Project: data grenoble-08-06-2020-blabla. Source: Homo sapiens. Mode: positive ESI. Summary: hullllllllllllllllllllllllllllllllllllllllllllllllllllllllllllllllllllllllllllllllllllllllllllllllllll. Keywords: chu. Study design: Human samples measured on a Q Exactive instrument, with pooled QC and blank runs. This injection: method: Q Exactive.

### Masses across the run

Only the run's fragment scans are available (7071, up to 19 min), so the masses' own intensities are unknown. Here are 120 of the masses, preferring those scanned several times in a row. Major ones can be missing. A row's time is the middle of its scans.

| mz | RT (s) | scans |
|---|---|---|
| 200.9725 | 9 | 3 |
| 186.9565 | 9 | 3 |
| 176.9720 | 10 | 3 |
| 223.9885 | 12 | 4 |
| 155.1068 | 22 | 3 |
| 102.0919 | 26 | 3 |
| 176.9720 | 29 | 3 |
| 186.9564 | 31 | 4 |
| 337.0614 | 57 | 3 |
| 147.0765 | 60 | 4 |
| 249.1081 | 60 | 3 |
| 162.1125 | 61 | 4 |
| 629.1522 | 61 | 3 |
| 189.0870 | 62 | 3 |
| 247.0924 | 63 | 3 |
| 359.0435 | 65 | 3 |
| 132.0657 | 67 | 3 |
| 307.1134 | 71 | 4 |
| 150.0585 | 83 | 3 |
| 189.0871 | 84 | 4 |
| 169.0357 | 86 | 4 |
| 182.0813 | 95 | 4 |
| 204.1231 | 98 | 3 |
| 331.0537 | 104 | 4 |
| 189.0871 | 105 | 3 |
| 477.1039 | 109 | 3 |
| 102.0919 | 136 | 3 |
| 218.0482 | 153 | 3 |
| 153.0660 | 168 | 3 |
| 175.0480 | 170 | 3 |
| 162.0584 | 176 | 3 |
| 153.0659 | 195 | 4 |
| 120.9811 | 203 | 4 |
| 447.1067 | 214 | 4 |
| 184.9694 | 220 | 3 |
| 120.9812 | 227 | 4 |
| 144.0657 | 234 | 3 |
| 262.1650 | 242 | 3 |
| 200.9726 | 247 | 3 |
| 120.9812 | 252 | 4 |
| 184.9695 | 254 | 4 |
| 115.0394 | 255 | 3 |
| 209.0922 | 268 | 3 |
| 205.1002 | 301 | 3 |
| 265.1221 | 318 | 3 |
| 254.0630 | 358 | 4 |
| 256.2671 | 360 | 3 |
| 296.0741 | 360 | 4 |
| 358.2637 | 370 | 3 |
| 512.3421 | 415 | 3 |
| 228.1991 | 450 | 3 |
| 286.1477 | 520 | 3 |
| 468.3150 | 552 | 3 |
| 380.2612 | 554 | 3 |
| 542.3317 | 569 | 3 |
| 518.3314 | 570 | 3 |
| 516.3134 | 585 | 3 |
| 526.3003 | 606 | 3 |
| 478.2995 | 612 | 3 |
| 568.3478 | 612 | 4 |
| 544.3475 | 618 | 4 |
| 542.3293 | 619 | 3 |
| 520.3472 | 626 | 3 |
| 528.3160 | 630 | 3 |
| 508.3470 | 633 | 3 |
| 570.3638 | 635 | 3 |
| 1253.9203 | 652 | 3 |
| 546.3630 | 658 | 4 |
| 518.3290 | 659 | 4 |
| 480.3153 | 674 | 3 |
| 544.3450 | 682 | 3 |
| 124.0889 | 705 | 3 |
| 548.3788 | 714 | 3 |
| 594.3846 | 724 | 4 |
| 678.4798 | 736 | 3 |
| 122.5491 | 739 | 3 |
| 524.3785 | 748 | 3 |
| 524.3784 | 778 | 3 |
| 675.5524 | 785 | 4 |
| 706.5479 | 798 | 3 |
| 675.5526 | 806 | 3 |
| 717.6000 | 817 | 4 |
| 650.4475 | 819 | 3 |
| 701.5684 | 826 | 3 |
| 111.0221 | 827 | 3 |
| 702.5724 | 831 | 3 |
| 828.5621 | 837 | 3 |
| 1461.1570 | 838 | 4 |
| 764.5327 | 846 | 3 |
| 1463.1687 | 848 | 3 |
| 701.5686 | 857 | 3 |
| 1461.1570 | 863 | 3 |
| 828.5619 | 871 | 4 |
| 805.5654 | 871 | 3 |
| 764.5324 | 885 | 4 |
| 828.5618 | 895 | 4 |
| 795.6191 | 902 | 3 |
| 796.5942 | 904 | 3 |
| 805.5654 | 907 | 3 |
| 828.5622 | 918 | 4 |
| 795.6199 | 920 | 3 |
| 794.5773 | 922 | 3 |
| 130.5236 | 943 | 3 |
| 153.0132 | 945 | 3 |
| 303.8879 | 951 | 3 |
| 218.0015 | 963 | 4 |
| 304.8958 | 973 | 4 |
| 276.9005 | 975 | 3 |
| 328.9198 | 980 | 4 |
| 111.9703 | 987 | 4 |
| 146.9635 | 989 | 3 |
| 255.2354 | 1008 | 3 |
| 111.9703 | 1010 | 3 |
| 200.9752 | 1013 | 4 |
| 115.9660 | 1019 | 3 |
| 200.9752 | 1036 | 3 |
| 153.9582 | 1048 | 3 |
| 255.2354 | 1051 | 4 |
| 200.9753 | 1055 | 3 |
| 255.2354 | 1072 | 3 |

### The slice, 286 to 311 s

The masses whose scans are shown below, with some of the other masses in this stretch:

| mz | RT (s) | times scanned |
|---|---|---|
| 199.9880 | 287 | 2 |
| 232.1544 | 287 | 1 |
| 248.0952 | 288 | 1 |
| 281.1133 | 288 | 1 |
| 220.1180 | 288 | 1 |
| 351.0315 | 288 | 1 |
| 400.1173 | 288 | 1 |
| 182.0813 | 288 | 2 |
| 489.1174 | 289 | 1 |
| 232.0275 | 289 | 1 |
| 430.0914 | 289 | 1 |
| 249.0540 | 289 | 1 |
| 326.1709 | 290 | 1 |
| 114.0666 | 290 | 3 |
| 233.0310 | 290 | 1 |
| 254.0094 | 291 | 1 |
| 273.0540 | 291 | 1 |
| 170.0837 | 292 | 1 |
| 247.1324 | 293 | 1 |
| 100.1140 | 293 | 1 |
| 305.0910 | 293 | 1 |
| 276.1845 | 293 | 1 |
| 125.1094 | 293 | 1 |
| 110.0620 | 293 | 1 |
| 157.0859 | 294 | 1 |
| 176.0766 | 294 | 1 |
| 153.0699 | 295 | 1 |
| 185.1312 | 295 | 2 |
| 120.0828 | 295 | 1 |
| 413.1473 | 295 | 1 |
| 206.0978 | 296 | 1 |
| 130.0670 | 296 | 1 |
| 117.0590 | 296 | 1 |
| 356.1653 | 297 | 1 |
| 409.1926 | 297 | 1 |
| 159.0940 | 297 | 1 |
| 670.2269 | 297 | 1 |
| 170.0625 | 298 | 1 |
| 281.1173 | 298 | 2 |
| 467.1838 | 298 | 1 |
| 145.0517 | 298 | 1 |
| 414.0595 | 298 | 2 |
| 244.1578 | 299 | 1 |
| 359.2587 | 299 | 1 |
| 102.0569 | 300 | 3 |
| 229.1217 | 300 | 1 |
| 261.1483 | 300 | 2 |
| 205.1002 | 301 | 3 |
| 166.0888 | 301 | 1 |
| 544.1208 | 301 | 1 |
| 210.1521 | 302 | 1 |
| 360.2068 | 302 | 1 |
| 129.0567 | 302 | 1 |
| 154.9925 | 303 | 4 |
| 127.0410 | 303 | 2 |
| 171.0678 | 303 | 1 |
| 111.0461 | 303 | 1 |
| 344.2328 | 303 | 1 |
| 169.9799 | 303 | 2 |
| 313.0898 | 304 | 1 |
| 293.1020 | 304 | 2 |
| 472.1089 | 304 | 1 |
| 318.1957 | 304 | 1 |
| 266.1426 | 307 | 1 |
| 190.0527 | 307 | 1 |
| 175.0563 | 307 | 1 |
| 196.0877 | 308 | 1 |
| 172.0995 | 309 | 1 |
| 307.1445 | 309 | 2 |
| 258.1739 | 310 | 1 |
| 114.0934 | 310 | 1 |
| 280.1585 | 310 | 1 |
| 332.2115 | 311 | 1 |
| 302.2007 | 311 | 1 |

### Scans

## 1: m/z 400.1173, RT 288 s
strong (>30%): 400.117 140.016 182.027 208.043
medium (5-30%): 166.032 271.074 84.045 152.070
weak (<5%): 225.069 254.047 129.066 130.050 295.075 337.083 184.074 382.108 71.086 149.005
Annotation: Likely CC(=O)Nc1ccc(O)c(SCC(NC(=O)CCC(N)C(=O)O)C(=O)O)c1 (C16H21N3O7S, [M+H]+). Likely class: Carboxylic acids and derivatives.
Ranked candidates for C16H21N3O7S [M+H]+:
- CC(=O)Nc1ccc(O)c(SCC(NC(=O)CCC(N)C(=O)O)C(=O)O)c1, p=0.76
- something else, p=0.24
Assigned peaks:
- 84.045 C4H6NO+
- 140.016 C6H6NOS+
- 152.070 C8H10NO2+ (*c1cc(NC(C)=O)ccc1O)
- 166.032 C8H8NOS+
- 182.027 C8H8NO2S+ (*Sc1cc(NC(C)=O)ccc1O)
- 208.043 C10H10NO2S+ (loss of C6H12N2O5)
- 400.117 precursor

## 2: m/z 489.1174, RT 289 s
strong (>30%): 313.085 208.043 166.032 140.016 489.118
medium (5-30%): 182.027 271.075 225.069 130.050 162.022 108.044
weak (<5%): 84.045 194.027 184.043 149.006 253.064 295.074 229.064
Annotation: Likely formula C19H24N2O11S ([M+H]+, ion C19H25N2O11S+). Likely class: Carboxylic acids and derivatives.
Ranked candidates for C19H24N2O11S [M+H]+:
- CC(=O)Nc1ccc(O)c(SCC(NC(C)=O)C(=O)OC2OC(C(=O)O)C(O)C(O)C2O)c1 (in silico), p=0.14
- CC(=O)Nc1ccc(OC2OC(C(=O)O)C(O)C(O)C2O)c(SCC(NC(C)=O)C(=O)O)c1 (in silico), p=0.09
- something else, p=0.77
Assigned peaks:
- 84.045 C4H6NO+
- 108.044 C6H6NO+
- 130.050 C5H8NO3+
- 140.016 C6H6NOS+
- 162.022 C5H8NO3S+
- 166.032 C8H8NOS+
- 182.027 C8H8NO2S+
- 208.043 C10H10NO2S+
- 271.075 C11H15N2O4S+
- 489.118 precursor

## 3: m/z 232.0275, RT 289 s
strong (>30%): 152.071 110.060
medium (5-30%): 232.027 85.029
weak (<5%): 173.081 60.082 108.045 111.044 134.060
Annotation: Likely Paracetamol sulfate, CC(=O)Nc1ccc(OS(=O)(=O)O)cc1 (C8H9NO5S, [M+H]+). Likely class: Organic sulfuric acids and derivatives.
Ranked candidates for C8H9NO5S [M+H]+:
- Paracetamol sulfate, CC(=O)Nc1ccc(OS(=O)(=O)O)cc1, p=0.80
- something else, p=0.20
Assigned peaks:
- 85.029 C4H5O2+ (loss of C4H5NO3S)
- 110.060 C6H8NO+ (loss of C2H2O4S)
- 152.071 C8H10NO2+ (*Oc1ccc(NC(C)=O)cc1)
- 232.027 precursor

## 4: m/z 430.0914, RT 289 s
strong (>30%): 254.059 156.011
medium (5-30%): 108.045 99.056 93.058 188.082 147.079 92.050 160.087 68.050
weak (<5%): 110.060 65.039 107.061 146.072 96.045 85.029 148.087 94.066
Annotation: Likely Cc1cc(N(C2OC(C(=O)O)C(O)C(O)C2O)S(=O)(=O)c2ccc(N)cc2)no1 (C16H19N3O9S, [M+H]+). Likely class: Organooxygen compounds.
Ranked candidates for C16H19N3O9S [M+H]+:
- Cc1cc(N(C2OC(C(=O)O)C(O)C(O)C2O)S(=O)(=O)c2ccc(N)cc2)no1, p=0.72
- Cc1cc(N(C(=O)C2OC(O)C(O)C(O)C2O)S(=O)(=O)c2ccc(N)cc2)no1, p=0.04
- something else, p=0.24
Assigned peaks:
- 68.050 C4H6N+
- 92.050 C6H6N+ (*c1ccc(N)cc1)
- 99.056 C4H7N2O+
- 108.045 C6H6NO+
- 156.011 C6H6NO2S+ (*S(=O)(=O)c1ccc(N)cc1)
- 160.087 C9H10N3+
- 188.082 C10H10N3O+
- 254.059 C15H10O4+•

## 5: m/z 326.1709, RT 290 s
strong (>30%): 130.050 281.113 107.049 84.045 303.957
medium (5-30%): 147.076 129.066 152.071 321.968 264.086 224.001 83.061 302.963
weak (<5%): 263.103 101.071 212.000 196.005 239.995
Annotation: Tentative composition C15H24N3O5+.
Assigned peaks:
- 83.061 C4H7N2+
- 84.045 C4H6NO+
- 107.049 C7H7O+
- 129.066 C5H9N2O2+ (loss of C10H15NO3)
- 130.050 C5H8NO3+ (loss of C10H16N2O2)
- 147.076 C5H11N2O3+ (loss of C10H13NO2)
- 152.071 C8H10NO2+ (loss of C7H14N2O3)

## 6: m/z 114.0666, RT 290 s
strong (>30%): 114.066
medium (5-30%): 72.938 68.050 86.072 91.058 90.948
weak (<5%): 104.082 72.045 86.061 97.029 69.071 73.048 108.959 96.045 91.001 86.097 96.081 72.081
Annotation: Tentative composition C4H8N3O+.

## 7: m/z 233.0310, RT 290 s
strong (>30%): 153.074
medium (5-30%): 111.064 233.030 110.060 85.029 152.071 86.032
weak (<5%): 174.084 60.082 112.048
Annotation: Ion formula C8H10NO5S+; adduct and structure open. The selected precursor is its M+1 isotope peak.

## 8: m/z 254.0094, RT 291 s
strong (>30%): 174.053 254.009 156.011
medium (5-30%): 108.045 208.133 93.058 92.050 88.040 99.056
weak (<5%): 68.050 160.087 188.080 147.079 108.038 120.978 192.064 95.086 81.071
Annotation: Appears at about the same time as scan 3, and the two masses fit one molecule, C8H9NO5S, as [M+H]+ there and [M+Na]+ here. Tentatively Paracetamol sulfate, CC(=O)Nc1ccc(OS(=O)(=O)O)cc1 (C8H9NO5S, [M+Na]+). Likely class: Organic sulfuric acids and derivatives.
Ranked candidates for C8H9NO5S [M+Na]+:
- Paracetamol sulfate, CC(=O)Nc1ccc(OS(=O)(=O)O)cc1, p=0.69
- something else, p=0.31
Assigned peaks:
- 88.040 C3H6NO2+ (loss of C5H3NaO3S)
- 92.050 C6H6N+ (loss of C2H3NaO5S)
- 108.045 C6H6NO+ (loss of C2H3NaO4S)
- 156.011 C6H6NO2S+ (loss of C2H3NaO3)
- 174.053 C8H9NNaO2+ (loss of SO3)
- 254.009 precursor

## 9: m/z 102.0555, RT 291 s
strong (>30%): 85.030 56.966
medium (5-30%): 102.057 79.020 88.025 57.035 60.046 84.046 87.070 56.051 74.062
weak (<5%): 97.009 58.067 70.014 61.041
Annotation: Losses from the precursor: NH3 to 85.030, C2H2O to 60.046, CH3NO to 57.035. No confident formula. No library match.

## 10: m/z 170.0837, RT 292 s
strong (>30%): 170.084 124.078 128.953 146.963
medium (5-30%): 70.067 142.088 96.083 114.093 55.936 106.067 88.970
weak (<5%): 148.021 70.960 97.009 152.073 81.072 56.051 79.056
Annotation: Losses from the precursor: CO to 142.088, CH2O2 to 124.078, CH2O2 + H2O to 106.067, C2H2O3 to 96.083. No confident formula. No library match.

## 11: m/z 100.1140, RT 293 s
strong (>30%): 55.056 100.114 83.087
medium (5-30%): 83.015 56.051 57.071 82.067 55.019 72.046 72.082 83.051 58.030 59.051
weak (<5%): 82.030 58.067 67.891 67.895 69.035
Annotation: Losses from the precursor: NH3 to 83.087, C2H7N to 55.056. No confident formula. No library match.

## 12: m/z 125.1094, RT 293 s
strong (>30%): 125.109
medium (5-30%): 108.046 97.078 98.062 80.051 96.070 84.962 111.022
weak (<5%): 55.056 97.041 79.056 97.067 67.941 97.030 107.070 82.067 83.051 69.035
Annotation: Losses from the precursor: C2H4 to 97.078, C2H7N to 80.051. No confident formula. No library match.

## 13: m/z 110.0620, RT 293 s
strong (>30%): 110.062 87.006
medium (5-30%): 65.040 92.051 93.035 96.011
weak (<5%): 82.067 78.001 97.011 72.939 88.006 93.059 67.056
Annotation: Losses from the precursor: NH3 to 93.035, H2O to 92.051, CH3NO to 65.040. No confident formula. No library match.

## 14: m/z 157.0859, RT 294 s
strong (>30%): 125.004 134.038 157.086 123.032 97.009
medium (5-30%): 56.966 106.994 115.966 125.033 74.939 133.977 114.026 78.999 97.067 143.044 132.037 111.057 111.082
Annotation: Tentative composition C8H13O3+. The call may need more than this one scan. Some main peaks are unassigned, so the spectrum may be mixed.

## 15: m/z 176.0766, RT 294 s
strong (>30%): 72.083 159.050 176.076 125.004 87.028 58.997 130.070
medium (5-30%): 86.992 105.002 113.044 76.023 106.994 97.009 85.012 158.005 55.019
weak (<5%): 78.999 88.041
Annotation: Losses from the precursor: NH3 to 159.050, CH2O2 to 130.070, C3H9NO2 to 85.012. No confident formula. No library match.

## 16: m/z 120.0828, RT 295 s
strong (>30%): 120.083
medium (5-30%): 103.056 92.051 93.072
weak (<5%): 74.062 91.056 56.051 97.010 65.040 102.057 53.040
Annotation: Losses from the precursor: NH3 to 103.056, HCN to 93.072, C2H4 to 92.051. No confident formula. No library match.

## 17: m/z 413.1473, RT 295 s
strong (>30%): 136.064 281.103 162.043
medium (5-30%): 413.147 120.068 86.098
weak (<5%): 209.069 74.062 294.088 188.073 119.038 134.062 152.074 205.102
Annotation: Likely metal adduct ion.

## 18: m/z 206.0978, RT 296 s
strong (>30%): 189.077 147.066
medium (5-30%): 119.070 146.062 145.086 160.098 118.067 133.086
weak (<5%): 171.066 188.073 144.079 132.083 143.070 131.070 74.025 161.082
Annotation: Small ions: 145.086 C7H13O3+, 133.086 C6H13O3+. No confident formula. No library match.

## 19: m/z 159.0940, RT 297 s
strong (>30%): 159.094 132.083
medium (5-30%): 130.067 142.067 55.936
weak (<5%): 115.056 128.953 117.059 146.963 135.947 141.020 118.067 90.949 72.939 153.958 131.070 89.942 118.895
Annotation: Losses from the precursor: NH3 to 142.067, HCN to 132.083. No confident formula. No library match.

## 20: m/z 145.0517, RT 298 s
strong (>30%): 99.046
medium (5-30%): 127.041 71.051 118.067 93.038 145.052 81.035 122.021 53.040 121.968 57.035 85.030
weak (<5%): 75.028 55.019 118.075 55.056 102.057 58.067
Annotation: Losses from the precursor: H2O to 127.041, CH2O2 to 99.046, C2H2O3 to 71.051. No confident formula. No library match.

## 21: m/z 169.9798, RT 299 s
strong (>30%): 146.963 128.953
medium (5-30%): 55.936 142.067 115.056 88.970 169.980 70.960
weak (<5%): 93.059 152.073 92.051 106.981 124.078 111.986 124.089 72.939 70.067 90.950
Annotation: Likely inorganic or metal-containing ion.

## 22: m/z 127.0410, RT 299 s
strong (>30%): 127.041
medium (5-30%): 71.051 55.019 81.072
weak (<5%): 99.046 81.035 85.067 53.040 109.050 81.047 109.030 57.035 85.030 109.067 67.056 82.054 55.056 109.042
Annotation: Losses from the precursor: H2O to 109.030, CO to 99.046, CH2O2 to 81.035, C2H2O3 to 53.040. No confident formula. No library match.

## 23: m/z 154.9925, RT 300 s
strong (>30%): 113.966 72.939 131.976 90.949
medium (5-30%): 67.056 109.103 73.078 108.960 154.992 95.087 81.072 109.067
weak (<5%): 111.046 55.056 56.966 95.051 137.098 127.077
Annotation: Likely inorganic or metal-containing ion.

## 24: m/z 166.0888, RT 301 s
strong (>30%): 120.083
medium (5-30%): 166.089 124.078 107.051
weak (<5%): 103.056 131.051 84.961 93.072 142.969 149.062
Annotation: Losses from the precursor: C2H2O to 124.078, CH2O2 to 120.083. No confident formula. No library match.

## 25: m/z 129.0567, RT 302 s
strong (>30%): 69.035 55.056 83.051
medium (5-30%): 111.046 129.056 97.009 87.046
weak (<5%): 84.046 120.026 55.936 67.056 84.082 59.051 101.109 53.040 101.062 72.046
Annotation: Losses from the precursor: H2O to 111.046, CH2O2 to 83.051, C2H4O2 to 69.035, C2H2O3 to 55.056. No confident formula. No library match.

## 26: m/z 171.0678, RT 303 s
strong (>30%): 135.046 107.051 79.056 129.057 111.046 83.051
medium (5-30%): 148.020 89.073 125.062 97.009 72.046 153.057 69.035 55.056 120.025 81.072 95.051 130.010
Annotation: Losses from the precursor: 2 H2O to 135.046, C2H2O to 129.057, C2H4O2 to 111.046, CH2O2 + H2O to 107.051. No confident formula. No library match.

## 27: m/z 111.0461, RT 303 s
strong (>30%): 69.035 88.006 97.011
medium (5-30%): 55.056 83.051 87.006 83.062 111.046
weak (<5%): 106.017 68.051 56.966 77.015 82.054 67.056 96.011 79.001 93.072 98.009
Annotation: Losses from the precursor: CO to 83.051, C2H2O to 69.035. No confident formula. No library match.

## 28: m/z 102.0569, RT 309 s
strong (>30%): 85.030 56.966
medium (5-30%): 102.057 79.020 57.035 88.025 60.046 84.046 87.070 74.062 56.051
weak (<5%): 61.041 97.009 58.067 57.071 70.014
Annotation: Losses from the precursor: NH3 to 85.030, H2O to 84.046, C2H2O to 60.046, CH3NO to 57.035. No confident formula. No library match.

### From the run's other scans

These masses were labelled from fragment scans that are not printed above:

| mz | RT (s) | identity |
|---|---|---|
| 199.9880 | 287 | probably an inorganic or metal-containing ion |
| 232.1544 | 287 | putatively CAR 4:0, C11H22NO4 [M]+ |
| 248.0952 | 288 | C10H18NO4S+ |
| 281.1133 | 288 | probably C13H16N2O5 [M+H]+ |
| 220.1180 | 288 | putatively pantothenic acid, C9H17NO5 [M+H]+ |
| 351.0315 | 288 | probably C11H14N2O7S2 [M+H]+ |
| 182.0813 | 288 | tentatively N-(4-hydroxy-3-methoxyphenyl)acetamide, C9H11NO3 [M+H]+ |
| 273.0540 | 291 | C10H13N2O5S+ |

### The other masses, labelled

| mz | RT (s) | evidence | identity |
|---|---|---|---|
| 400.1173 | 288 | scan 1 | likely CC(=O)Nc1ccc(O)c(SCC(NC(=O)CCC(N)C(=O)O)C(=O)O)c1, C16H21N3O7S [M+H]+ |
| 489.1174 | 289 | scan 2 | probably C19H24N2O11S [M+H]+ |
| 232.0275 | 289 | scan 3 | likely Paracetamol sulfate, C8H9NO5S [M+H]+ |
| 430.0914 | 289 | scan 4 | likely Cc1cc(N(C2OC(C(=O)O)C(O)C(O)C2O)S(=O)(=O)c2ccc(N)cc2)no1, C16H19N3O9S [M+H]+ |
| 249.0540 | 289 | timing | probably [M+NH4]+ of the molecule that gives 232.0275 (likely Paracetamol sulfate) |
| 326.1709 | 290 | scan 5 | tentatively C15H24N3O5+ |
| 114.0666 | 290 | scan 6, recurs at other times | tentatively C4H8N3O+ (perhaps background, or a peak's tail) |
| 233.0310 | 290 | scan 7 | perhaps an isotope peak of C8H10NO5S+ |
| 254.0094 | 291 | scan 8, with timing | probably [M+Na]+ of the molecule that gives 232.0275 (likely Paracetamol sulfate) |
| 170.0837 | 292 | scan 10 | unlabelled |
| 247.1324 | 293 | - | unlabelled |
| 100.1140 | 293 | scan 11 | unlabelled |
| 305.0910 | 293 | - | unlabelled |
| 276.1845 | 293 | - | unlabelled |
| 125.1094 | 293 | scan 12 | unlabelled |
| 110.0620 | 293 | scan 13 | unlabelled |
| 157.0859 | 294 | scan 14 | tentatively C8H13O3+ (the spectrum may be mixed) |
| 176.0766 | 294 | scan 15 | unlabelled |
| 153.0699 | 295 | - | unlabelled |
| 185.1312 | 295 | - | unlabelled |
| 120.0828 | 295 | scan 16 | unlabelled |
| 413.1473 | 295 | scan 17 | probably a metal adduct ion |
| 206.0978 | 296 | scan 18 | unlabelled |
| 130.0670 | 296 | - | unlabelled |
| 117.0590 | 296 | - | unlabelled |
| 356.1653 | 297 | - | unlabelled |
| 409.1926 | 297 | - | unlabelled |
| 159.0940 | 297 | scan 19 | unlabelled |
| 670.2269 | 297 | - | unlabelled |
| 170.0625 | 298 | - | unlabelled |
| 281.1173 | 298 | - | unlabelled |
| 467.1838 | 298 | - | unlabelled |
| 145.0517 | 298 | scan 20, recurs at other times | unlabelled (perhaps background, or a peak's tail) |
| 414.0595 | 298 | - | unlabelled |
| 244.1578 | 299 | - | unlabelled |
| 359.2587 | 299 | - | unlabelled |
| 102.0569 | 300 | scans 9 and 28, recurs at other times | unlabelled (perhaps background, or a peak's tail) |
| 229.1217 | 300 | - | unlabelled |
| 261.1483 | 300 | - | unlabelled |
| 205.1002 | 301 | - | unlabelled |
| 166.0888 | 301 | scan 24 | unlabelled |
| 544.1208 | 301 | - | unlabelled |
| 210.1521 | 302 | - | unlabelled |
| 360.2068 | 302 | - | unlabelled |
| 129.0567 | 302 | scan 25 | unlabelled |
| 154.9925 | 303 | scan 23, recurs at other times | probably an inorganic or metal-containing ion (perhaps background, or a peak's tail) |
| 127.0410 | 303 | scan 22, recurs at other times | unlabelled (perhaps background, or a peak's tail) |
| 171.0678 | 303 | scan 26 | unlabelled |
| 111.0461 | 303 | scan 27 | unlabelled |
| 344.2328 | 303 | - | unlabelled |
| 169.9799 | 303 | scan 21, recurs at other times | probably an inorganic or metal-containing ion (perhaps background, or a peak's tail) |
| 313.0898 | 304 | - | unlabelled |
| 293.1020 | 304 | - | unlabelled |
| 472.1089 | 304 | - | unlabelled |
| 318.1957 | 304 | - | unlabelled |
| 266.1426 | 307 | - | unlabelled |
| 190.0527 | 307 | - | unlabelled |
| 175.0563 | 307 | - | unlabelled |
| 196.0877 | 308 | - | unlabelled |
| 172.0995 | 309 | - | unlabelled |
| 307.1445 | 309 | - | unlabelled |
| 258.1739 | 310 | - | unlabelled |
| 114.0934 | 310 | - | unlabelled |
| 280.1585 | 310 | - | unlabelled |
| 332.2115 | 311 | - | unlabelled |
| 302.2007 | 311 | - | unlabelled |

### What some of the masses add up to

- At 289 s, 3 masses probably come from one molecule, likely Paracetamol sulfate (C8H9NO5S): 232.0275 [M+H]+, 254.0094 [M+Na]+ and 249.0540 [M+NH4]+.